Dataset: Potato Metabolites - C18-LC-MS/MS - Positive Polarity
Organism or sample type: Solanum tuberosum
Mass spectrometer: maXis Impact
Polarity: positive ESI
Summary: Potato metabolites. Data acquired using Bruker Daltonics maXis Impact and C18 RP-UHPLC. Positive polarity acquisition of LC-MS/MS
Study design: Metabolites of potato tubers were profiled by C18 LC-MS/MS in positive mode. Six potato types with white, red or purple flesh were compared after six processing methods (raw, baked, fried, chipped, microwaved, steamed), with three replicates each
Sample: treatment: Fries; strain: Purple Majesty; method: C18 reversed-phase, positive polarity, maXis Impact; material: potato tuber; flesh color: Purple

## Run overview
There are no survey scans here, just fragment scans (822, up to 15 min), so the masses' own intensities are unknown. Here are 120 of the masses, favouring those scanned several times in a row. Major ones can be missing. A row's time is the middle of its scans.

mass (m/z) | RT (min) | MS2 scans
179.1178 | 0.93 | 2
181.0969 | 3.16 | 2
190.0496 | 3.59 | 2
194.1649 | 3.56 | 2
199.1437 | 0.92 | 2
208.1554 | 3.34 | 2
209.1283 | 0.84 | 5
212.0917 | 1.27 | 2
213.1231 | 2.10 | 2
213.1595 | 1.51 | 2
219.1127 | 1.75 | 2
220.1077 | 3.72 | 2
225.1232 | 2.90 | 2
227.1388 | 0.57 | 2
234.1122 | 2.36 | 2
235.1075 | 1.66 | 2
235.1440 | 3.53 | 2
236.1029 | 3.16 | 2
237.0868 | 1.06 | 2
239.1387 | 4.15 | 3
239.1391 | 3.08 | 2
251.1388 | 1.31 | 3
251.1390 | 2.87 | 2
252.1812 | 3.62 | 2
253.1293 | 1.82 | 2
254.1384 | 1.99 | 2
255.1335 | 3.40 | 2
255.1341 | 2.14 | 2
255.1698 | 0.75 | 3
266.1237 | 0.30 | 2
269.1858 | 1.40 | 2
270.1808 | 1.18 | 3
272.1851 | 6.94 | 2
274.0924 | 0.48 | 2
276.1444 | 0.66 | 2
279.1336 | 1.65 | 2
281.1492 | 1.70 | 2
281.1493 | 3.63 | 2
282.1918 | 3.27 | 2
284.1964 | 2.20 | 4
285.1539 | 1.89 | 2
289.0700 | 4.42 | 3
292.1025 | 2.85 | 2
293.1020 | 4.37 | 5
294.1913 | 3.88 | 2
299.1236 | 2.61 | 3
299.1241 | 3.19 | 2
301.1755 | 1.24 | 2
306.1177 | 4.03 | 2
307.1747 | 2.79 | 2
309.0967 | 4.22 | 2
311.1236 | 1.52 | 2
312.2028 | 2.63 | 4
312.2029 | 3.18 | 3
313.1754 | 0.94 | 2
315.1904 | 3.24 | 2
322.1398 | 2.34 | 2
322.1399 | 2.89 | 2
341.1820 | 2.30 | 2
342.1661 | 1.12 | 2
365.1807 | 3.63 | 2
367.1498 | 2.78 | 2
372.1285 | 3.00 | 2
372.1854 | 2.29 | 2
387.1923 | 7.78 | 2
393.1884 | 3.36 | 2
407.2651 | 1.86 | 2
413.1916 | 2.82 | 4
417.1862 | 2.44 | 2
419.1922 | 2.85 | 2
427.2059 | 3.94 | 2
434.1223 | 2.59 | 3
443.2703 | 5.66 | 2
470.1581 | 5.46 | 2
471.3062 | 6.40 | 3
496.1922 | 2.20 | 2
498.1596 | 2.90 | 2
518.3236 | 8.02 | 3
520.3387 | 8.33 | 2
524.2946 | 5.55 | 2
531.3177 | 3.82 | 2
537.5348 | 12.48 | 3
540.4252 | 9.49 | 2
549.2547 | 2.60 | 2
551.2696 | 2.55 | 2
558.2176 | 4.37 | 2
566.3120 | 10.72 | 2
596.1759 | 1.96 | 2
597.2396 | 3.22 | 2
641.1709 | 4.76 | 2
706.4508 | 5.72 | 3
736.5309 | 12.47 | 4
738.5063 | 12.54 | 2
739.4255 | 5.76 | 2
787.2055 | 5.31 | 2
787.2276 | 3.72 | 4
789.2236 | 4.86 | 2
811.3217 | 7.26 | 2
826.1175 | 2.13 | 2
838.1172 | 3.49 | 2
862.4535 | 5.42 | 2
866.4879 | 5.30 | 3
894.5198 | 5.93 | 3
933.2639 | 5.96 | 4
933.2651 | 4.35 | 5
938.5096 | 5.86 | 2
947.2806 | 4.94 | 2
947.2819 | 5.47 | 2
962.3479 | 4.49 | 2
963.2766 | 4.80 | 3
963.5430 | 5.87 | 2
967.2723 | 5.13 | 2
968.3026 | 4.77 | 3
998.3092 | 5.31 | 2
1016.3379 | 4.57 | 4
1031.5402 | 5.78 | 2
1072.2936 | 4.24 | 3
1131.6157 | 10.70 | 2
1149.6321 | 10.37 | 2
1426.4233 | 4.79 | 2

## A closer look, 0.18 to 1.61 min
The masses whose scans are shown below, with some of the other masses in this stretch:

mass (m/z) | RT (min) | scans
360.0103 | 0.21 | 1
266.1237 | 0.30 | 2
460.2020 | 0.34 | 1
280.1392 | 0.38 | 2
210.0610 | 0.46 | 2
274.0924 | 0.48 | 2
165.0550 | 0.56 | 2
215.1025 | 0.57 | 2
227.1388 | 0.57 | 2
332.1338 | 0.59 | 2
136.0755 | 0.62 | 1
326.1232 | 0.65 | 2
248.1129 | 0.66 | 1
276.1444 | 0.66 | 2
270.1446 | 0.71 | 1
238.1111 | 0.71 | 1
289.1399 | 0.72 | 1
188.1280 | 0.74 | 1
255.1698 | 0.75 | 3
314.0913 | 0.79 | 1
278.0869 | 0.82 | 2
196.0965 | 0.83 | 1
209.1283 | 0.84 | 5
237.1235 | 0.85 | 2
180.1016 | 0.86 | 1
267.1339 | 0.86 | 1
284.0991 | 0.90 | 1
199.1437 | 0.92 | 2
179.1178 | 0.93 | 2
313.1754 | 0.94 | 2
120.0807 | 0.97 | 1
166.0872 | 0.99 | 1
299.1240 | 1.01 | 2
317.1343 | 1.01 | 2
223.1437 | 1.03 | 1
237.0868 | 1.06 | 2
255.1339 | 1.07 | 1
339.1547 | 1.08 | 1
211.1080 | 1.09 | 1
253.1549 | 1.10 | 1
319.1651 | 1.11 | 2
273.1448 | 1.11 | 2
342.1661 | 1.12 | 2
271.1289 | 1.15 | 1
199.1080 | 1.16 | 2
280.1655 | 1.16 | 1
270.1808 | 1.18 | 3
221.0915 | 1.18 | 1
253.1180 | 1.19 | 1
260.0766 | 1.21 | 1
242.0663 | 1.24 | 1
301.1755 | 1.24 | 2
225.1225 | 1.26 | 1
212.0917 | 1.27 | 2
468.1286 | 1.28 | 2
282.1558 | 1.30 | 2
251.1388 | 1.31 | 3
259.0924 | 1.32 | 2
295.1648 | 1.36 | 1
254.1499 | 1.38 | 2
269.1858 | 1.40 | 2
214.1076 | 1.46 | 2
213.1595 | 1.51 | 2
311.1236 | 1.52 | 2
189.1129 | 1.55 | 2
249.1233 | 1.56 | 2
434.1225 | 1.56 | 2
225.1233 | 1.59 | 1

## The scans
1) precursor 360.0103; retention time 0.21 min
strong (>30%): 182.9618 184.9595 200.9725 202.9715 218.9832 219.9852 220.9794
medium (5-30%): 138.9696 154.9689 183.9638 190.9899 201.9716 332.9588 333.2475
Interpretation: Likely inorganic or metal-containing ion.

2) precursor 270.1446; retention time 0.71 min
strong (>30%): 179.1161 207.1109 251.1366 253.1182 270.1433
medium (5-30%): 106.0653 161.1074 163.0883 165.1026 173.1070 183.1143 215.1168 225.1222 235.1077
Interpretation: Best ion formula, uncertain: C12H20N3O4+.
Fragment ions: 106.0653 C7H8N+ | 161.1074 C10H13N2+ | 165.1026 C9H13N2O+ | 173.1070 C11H13N2+ | 225.1222 C11H17N2O3+ | 235.1077 C12H15N2O3+ | 253.1182 C12H17N2O4+ | 270.1433 C12H20N3O4+ (precursor)

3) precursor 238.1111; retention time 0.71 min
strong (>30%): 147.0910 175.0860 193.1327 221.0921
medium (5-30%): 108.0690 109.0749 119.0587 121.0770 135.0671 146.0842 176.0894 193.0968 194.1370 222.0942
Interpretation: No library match. No confident formula. Fragments with one fitting formula: 147.0910 C9H11N2+.

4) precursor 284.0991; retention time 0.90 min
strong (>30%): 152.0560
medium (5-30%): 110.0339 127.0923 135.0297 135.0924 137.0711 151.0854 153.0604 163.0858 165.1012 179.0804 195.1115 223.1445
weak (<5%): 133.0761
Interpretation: Tentatively Guanosine, Nc1nc2c(ncn2C2OC(CO)C(O)C2O)c(=O)[nH]1 or a related isomer (C10H13N5O5, [M+H]+).
Ranked candidates for C10H13N5O5 [M+H]+: Guanosine, Nc1nc2c(ncn2C2OC(CO)C(O)C2O)c(=O)[nH]1: 0.16 | Crotonoside, Nc1nc(O)nc2c1ncn2C1OC(CO)C(O)C1O: 0.04 | Nc1nc2c(ncn2C2(O)COC(CO)C2O)c(=O)[nH]1: 0.04 | none of these: 0.76
Fragment ions: 110.0339 C4H4N3O+ | 133.0761 C8H9N2+ | 135.0297 C5H3N4O+ | 135.0924 C8H11N2+ | 137.0711 C7H9N2O+ | 151.0854 C8H11N2O+ | 152.0560 C5H6N5O+ | 163.0858 C9H11N2O+ | 165.1012 C9H13N2O+ | 179.0804 C9H11N2O2+

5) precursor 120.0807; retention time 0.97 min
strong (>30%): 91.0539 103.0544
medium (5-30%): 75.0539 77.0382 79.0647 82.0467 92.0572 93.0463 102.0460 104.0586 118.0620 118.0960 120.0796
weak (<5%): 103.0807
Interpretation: The ion is C8H10N+. A better scan would help confirm this.
Fragment ions: 77.0382 C6H5+ | 91.0539 C7H7+ | 103.0544 C8H7+ | 120.0796 C8H10N+ (precursor)

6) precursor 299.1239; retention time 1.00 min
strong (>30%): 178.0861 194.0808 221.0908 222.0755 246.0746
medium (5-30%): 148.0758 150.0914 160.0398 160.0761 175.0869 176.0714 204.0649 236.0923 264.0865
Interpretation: Best ion formula, uncertain: C13H19N2O6+.
Fragment ions: 148.0758 C9H10NO+ | 150.0914 C9H12NO+ | 160.0398 C9H6NO2+ | 160.0761 C10H10NO+ | 175.0869 C10H11N2O+ | 178.0861 C10H12NO2+ | 194.0808 C10H12NO3+ | 204.0649 C11H10NO3+ | 221.0908 C11H13N2O3+ | 222.0755 C11H12NO4+ | 236.0923 C12H14NO4+ | 246.0746 C13H12NO4+ | 264.0865 C13H14NO5+

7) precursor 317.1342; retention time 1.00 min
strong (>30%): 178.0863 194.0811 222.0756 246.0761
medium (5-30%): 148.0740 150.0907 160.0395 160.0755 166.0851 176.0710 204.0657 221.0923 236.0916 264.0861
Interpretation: Best ion formula, uncertain: C13H21N2O7+.
Fragment ions: 150.0907 C9H12NO+ | 160.0395 C9H6NO2+ | 160.0755 C10H10NO+ | 166.0851 C9H12NO2+ | 176.0710 C10H10NO2+ | 178.0863 C10H12NO2+ | 194.0811 C10H12NO3+ | 204.0657 C11H10NO3+ | 221.0923 C11H13N2O3+ | 222.0756 C11H12NO4+ | 236.0916 C12H14NO4+ | 246.0761 C13H12NO4+ | 264.0861 C13H14NO5+

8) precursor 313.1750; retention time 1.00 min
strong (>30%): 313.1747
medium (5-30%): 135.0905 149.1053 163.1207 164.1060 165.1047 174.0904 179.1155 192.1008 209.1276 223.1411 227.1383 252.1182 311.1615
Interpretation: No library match. Ranked ion formulas (unconfirmed): C15H25N2O5+ 0.27.

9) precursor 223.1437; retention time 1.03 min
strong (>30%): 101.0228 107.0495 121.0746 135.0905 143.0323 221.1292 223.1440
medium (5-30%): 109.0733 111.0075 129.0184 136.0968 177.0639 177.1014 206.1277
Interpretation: Best ion formula, uncertain: C12H19N2O2+. Some main peaks are unassigned, so the spectrum may be mixed.

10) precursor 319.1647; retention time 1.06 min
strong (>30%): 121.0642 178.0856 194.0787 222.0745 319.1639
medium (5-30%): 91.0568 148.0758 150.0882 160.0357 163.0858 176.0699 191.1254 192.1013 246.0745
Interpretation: Best ion formula, uncertain: C17H23N2O4+.
Fragment ions: 121.0642 C8H9O+ | 148.0758 C9H10NO+ | 163.0858 C9H11N2O+ | 176.0699 C10H10NO2+ | 178.0856 C10H12NO2+ | 192.1013 C11H14NO2+ | 222.0745 C11H12NO4+ | 246.0745 C13H12NO4+ | 319.1639 C17H23N2O4+ (precursor)

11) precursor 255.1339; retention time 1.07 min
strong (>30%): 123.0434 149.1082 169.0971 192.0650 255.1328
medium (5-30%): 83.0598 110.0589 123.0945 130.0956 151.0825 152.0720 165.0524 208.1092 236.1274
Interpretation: Best ion formula, uncertain: C12H19N2O4+.
Ranked candidates: Ethopabate, CCOc1cc(NC(C)=O)ccc1C(=O)OC as [M+NH4]+: 0.10 | CCOC(=O)C(C)(Cc1ccc(O)c(O)c1)NN as [M+H]+: 0.03 | none of these: 0.87
Fragment ions: 83.0598 C4H7N2+ | 110.0589 C6H8NO+ | 123.0434 C7H7O2+ | 169.0971 C8H13N2O2+ | 192.0650 C10H10NO3+ | 255.1328 C12H19N2O4+ (precursor)

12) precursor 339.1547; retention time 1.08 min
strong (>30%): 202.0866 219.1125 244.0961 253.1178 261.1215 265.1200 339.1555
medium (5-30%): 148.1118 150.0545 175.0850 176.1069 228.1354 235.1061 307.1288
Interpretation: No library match. Ranked ion formulas (unconfirmed): C16H23N2O6+ 0.42. Losses from the precursor: CH4O to 307.1288. Fragments with one fitting formula: 148.1118 C10H14N+.

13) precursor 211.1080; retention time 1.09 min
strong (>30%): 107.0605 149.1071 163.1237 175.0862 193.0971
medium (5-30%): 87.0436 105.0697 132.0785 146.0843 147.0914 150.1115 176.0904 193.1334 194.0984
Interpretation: C10H15N2O3+; most likely C10H14N2O3 as [M+H]+. No structure assigned.
Fragment ions: 87.0436 C4H7O2+ | 105.0697 C8H9+ | 107.0605 C6H7N2+ | 146.0843 C9H10N2+• | 147.0914 C9H11N2+ | 149.1071 C9H13N2+ | 175.0862 C10H11N2O+ | 193.0971 C10H13N2O2+

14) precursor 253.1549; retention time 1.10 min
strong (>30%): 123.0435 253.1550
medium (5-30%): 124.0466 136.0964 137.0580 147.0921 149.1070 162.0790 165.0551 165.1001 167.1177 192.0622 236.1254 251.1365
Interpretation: Best ion formula, uncertain: C13H21N2O3+.
Ranked candidates for C13H20N2O3 [M+H]+: N-(4-aminobutyl)-3-(3,4-dihydroxyphenyl)propanimidic acid, NCCCCNC(=O)CCc1ccc(O)c(O)c1: 0.14 | none of these: 0.86
Fragment ions: 123.0435 C7H7O2+ | 136.0964 C5H14NO3+ | 147.0921 C9H11N2+ | 149.1070 C9H13N2+ | 162.0790 C9H10N2O+• | 165.0551 C9H9O3+ | 167.1177 C9H15N2O+ | 253.1550 C13H21N2O3+ (precursor)

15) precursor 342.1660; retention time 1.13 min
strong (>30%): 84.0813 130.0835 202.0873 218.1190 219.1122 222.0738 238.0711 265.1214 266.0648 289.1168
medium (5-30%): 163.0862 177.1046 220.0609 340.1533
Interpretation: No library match. No confident formula. Fragments with one fitting formula: 84.0813 C5H10N+.

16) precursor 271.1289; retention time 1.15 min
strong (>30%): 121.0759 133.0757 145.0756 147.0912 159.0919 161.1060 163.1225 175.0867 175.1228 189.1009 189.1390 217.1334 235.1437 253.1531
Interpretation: C12H19N2O5+; most likely C12H18N2O5 as [M+H]+. No structure assigned.
Fragment ions: 121.0759 C7H9N2+ | 133.0757 C8H9N2+ | 145.0756 C9H9N2+ | 147.0912 C9H11N2+ | 159.0919 C10H11N2+ | 161.1060 C10H13N2+ | 163.1225 C10H15N2+ | 175.0867 C10H11N2O+ | 175.1228 C11H15N2+ | 189.1009 C11H13N2O+

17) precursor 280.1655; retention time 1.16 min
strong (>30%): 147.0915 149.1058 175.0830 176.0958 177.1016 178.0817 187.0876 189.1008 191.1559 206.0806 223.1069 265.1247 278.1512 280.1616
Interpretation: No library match. No confident formula. Losses from the precursor: C3H9NO2 to 189.1008.

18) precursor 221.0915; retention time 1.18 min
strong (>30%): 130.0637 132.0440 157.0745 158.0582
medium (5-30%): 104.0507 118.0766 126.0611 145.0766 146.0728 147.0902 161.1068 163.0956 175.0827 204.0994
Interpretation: The ion is C11H13N2O3+. A better scan would help confirm this.

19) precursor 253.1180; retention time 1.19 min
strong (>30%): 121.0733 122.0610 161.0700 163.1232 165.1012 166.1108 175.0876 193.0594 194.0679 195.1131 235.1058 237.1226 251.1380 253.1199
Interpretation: C12H17N2O4+; most likely C12H16N2O4 as [M+H]+. No structure assigned.
Ranked candidates for C12H16N2O4 [M+H]+: 3-ethyl-2,5-pyrazinedipropanoic acid, CCc1nc(CCC(=O)O)cnc1CCC(=O)O: 0.14 | none of these: 0.86
Fragment ions: 161.0700 C9H9N2O+ | 163.1232 C10H15N2+ | 165.1012 C9H13N2O+ | 193.0594 C9H9N2O3+ | 194.0679 C9H10N2O3+• | 195.1131 C10H15N2O2+ | 235.1058 C12H15N2O3+ | 253.1199 C12H17N2O4+ (precursor)

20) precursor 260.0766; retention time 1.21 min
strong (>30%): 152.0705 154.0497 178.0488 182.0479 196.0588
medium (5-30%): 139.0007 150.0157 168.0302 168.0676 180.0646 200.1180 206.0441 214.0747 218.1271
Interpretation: Best ion formula, uncertain: C10H14NO7+.
Fragment ions: 152.0705 C8H10NO2+ | 154.0497 C7H8NO3+ | 178.0488 C9H8NO3+ | 180.0646 C9H10NO3+ | 196.0588 C9H10NO4+ | 206.0441 C10H8NO4+

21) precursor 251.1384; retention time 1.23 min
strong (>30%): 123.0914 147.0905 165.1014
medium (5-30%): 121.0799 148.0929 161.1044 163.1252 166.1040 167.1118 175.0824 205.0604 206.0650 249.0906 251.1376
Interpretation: C13H19N2O3+; most likely C13H18N2O3 as [M+H]+. No structure assigned. A better scan would help confirm this.
Fragment ions: 123.0914 C7H11N2+ | 147.0905 C9H11N2+ | 165.1014 C9H13N2O+ | 251.1376 C13H19N2O3+ (precursor)

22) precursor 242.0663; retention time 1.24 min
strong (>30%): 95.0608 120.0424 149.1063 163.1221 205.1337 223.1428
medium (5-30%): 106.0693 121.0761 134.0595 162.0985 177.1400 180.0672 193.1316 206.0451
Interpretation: Best ion formula, uncertain: C10H12NO6+. This ion alone may not settle the call. Some main peaks are unassigned, so the spectrum may be mixed.

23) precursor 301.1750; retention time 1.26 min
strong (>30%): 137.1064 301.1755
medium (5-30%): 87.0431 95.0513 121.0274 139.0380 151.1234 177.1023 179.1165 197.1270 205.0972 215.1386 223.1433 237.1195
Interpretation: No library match. Ranked ion formulas (unconfirmed): C14H25N2O5+ 0.81. If right, neutral C14H24N2O5, [M+H]+. Under C14H25N2O5+: fragment formulas: 223.1433 C12H19N2O2+, 215.1386 C10H19N2O3+, 205.0972 C11H13N2O2+, 197.1270 C10H17N2O2+, 179.1165 C10H15N2O+, 151.1234 C9H15N2+, 139.0380 C7H7O3+, 137.1064 C8H13N2+, 121.0274 C7H5O2+, 87.0431 C4H7O2+.

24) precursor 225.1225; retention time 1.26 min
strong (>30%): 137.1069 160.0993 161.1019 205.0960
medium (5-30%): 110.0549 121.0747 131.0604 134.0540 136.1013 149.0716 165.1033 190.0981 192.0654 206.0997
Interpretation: Best ion formula, uncertain: C11H17N2O3+.

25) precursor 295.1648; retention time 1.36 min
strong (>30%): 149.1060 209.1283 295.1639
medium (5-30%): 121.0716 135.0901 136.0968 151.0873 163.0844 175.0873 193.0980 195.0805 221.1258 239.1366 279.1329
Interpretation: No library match. Ranked ion formulas (unconfirmed): C15H23N2O4+ 0.36. Losses from the precursor: C6H10O4 to 149.1060. Fragments with one fitting formula: 136.0968 C5H14NO3+.

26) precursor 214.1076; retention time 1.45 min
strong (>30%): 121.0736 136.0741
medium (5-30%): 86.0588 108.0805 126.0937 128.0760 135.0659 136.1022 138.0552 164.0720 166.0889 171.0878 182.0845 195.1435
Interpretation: C10H16NO4+; most likely C10H15NO4 as [M+H]+. No structure assigned.

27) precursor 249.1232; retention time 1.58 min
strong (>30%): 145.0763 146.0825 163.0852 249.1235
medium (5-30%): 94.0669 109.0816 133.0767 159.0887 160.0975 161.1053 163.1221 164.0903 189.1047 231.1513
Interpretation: Best ion formula, uncertain: C13H17N2O3+.
Ranked candidates for C13H16N2O3 [M+H]+: 3-(6-amino-2-oxo-3,4-dihydroquinolin-1-yl)butanoic acid, CC(CC(=O)O)N1C(=O)CCc2cc(N)ccc21: 0.04 | 3-(4-methyl-3-oxo-2H-quinoxalin-1-yl)butanoic acid, CC(CC(=O)O)N1CC(=O)N(C)c2ccccc21: 0.04 | 6-amino-1-(4-hydroxybutanoyl)-3,4-dihydroquinolin-2-one, Nc1ccc2c(c1)CCC(=O)N2C(=O)CCCO: 0.03 | none of these: 0.89
Fragment ions: 133.0767 C8H9N2+ | 145.0763 C9H9N2+ | 146.0825 C9H10N2+• | 160.0975 C7H14NO3+ | 163.0852 C9H11N2O+ | 163.1221 C10H15N2+ | 249.1235 C13H17N2O3+ (precursor)

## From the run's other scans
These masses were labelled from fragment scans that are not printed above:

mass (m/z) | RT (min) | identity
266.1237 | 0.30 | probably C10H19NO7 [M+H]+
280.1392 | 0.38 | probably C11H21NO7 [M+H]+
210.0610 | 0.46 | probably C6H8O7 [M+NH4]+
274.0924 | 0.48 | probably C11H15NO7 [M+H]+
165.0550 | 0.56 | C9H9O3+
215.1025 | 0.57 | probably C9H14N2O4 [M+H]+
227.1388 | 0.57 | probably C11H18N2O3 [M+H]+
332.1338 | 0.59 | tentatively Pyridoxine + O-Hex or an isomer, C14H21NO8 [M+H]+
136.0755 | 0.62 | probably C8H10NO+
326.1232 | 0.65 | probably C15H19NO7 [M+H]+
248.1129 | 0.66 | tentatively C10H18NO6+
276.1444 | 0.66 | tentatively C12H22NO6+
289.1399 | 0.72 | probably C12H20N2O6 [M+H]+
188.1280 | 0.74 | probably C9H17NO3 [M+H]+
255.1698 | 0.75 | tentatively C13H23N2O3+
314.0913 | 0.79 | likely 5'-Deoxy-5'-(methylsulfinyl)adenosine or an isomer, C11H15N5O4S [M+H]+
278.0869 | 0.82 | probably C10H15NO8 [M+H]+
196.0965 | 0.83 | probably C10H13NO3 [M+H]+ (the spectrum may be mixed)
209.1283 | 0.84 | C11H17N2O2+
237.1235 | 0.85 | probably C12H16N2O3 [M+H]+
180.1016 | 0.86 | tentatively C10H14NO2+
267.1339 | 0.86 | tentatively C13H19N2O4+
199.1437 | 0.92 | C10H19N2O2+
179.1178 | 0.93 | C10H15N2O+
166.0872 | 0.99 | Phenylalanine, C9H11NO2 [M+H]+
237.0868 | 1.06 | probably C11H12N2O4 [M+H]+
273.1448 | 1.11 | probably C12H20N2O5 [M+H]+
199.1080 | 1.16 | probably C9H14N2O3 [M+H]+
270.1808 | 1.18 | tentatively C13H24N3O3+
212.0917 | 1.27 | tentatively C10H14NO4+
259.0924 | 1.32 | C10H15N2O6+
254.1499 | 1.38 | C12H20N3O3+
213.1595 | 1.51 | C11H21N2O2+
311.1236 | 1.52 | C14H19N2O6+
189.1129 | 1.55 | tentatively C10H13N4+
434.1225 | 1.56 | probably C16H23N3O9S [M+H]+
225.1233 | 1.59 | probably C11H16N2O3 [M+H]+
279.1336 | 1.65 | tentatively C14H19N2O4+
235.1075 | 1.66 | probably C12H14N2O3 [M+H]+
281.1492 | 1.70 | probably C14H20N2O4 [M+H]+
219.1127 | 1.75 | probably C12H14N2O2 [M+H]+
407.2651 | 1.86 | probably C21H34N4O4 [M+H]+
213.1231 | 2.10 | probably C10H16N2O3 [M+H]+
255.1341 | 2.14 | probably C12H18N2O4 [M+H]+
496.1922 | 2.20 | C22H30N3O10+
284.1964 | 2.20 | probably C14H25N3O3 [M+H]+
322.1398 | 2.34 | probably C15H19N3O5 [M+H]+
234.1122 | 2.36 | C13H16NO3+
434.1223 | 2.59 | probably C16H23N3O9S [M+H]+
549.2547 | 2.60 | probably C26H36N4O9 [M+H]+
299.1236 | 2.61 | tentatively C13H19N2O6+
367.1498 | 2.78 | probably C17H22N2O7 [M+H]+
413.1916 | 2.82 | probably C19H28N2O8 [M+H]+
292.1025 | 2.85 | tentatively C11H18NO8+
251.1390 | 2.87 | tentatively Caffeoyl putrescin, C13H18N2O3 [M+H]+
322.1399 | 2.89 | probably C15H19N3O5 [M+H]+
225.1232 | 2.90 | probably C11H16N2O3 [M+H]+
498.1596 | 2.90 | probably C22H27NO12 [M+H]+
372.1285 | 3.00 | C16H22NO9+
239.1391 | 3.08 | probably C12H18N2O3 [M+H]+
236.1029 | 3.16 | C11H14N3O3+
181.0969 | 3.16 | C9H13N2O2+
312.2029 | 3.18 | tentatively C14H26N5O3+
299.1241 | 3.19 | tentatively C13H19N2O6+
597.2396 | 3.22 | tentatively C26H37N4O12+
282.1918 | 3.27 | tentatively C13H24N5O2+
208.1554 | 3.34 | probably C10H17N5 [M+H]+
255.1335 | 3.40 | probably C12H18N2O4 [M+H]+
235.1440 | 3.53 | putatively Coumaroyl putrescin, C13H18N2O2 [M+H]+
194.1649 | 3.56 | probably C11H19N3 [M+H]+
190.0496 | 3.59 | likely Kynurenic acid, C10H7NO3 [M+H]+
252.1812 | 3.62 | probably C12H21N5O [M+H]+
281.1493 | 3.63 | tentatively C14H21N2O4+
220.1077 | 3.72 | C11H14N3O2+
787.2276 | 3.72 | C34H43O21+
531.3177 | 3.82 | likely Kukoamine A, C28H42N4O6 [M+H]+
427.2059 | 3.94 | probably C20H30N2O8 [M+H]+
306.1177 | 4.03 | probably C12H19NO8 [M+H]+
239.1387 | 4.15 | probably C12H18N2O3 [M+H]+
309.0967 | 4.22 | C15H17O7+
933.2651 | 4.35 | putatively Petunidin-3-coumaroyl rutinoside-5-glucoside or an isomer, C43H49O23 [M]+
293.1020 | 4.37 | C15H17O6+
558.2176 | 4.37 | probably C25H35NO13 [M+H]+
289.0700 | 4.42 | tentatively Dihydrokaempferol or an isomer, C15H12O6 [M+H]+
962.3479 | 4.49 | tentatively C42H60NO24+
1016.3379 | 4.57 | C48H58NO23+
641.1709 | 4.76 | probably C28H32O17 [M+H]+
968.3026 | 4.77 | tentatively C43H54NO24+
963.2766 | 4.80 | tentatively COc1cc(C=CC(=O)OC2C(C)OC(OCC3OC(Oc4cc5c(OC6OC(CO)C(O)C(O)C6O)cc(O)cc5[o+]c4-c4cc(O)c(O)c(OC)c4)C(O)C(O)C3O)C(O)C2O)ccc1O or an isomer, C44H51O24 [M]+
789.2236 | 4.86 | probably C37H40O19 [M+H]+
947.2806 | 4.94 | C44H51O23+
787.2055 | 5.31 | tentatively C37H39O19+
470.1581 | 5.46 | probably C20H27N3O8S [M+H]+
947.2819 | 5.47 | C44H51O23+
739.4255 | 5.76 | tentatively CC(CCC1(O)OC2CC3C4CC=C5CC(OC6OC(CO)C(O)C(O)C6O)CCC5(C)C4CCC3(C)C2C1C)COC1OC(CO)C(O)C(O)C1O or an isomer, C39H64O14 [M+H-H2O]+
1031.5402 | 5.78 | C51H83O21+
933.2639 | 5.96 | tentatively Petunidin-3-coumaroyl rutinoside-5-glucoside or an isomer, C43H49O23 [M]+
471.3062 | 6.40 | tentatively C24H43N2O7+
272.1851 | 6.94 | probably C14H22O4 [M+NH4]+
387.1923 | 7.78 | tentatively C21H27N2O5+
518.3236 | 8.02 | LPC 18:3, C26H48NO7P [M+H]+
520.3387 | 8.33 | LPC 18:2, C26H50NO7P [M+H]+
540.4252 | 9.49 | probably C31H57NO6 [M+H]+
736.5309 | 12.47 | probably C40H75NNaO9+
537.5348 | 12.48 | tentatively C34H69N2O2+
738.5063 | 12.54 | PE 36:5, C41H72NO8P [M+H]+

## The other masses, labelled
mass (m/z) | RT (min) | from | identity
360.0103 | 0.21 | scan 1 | probably an inorganic or metal-containing ion
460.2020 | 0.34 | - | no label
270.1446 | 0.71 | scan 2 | tentatively C12H20N3O4+
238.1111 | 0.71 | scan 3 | no label
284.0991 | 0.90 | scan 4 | tentatively Guanosine or an isomer, C10H13N5O5 [M+H]+
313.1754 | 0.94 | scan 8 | no label
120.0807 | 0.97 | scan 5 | probably C8H10N+
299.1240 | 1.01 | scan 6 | tentatively C13H19N2O6+
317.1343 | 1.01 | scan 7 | tentatively C13H21N2O7+
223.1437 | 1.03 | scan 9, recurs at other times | tentatively C12H19N2O2+ (the spectrum may be mixed) (perhaps background, or a peak's tail)
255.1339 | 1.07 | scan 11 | tentatively C12H19N2O4+
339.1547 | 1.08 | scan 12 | no label
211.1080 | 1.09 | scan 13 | probably C10H14N2O3 [M+H]+
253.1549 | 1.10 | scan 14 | tentatively C13H21N2O3+
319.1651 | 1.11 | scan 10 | tentatively C17H23N2O4+
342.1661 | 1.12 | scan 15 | no label
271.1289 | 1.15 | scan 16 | probably C12H18N2O5 [M+H]+
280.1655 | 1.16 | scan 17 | no label
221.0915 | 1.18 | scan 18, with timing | probably C11H13N2O3+, though it may just be [M+Na]+ of the molecule that gives 199.1080 (C9H14N2O3)
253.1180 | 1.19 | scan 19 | probably C12H16N2O4 [M+H]+
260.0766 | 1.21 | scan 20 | tentatively C10H14NO7+
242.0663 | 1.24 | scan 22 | tentatively C10H12NO6+ (the spectrum may be mixed)
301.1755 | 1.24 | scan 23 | no label
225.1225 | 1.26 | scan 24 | tentatively C11H17N2O3+
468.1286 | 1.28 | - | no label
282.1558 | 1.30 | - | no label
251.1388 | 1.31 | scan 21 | probably C13H18N2O3 [M+H]+
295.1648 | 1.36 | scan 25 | no label
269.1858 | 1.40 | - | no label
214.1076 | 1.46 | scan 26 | probably C10H15NO4 [M+H]+
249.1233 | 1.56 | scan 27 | tentatively C13H17N2O3+
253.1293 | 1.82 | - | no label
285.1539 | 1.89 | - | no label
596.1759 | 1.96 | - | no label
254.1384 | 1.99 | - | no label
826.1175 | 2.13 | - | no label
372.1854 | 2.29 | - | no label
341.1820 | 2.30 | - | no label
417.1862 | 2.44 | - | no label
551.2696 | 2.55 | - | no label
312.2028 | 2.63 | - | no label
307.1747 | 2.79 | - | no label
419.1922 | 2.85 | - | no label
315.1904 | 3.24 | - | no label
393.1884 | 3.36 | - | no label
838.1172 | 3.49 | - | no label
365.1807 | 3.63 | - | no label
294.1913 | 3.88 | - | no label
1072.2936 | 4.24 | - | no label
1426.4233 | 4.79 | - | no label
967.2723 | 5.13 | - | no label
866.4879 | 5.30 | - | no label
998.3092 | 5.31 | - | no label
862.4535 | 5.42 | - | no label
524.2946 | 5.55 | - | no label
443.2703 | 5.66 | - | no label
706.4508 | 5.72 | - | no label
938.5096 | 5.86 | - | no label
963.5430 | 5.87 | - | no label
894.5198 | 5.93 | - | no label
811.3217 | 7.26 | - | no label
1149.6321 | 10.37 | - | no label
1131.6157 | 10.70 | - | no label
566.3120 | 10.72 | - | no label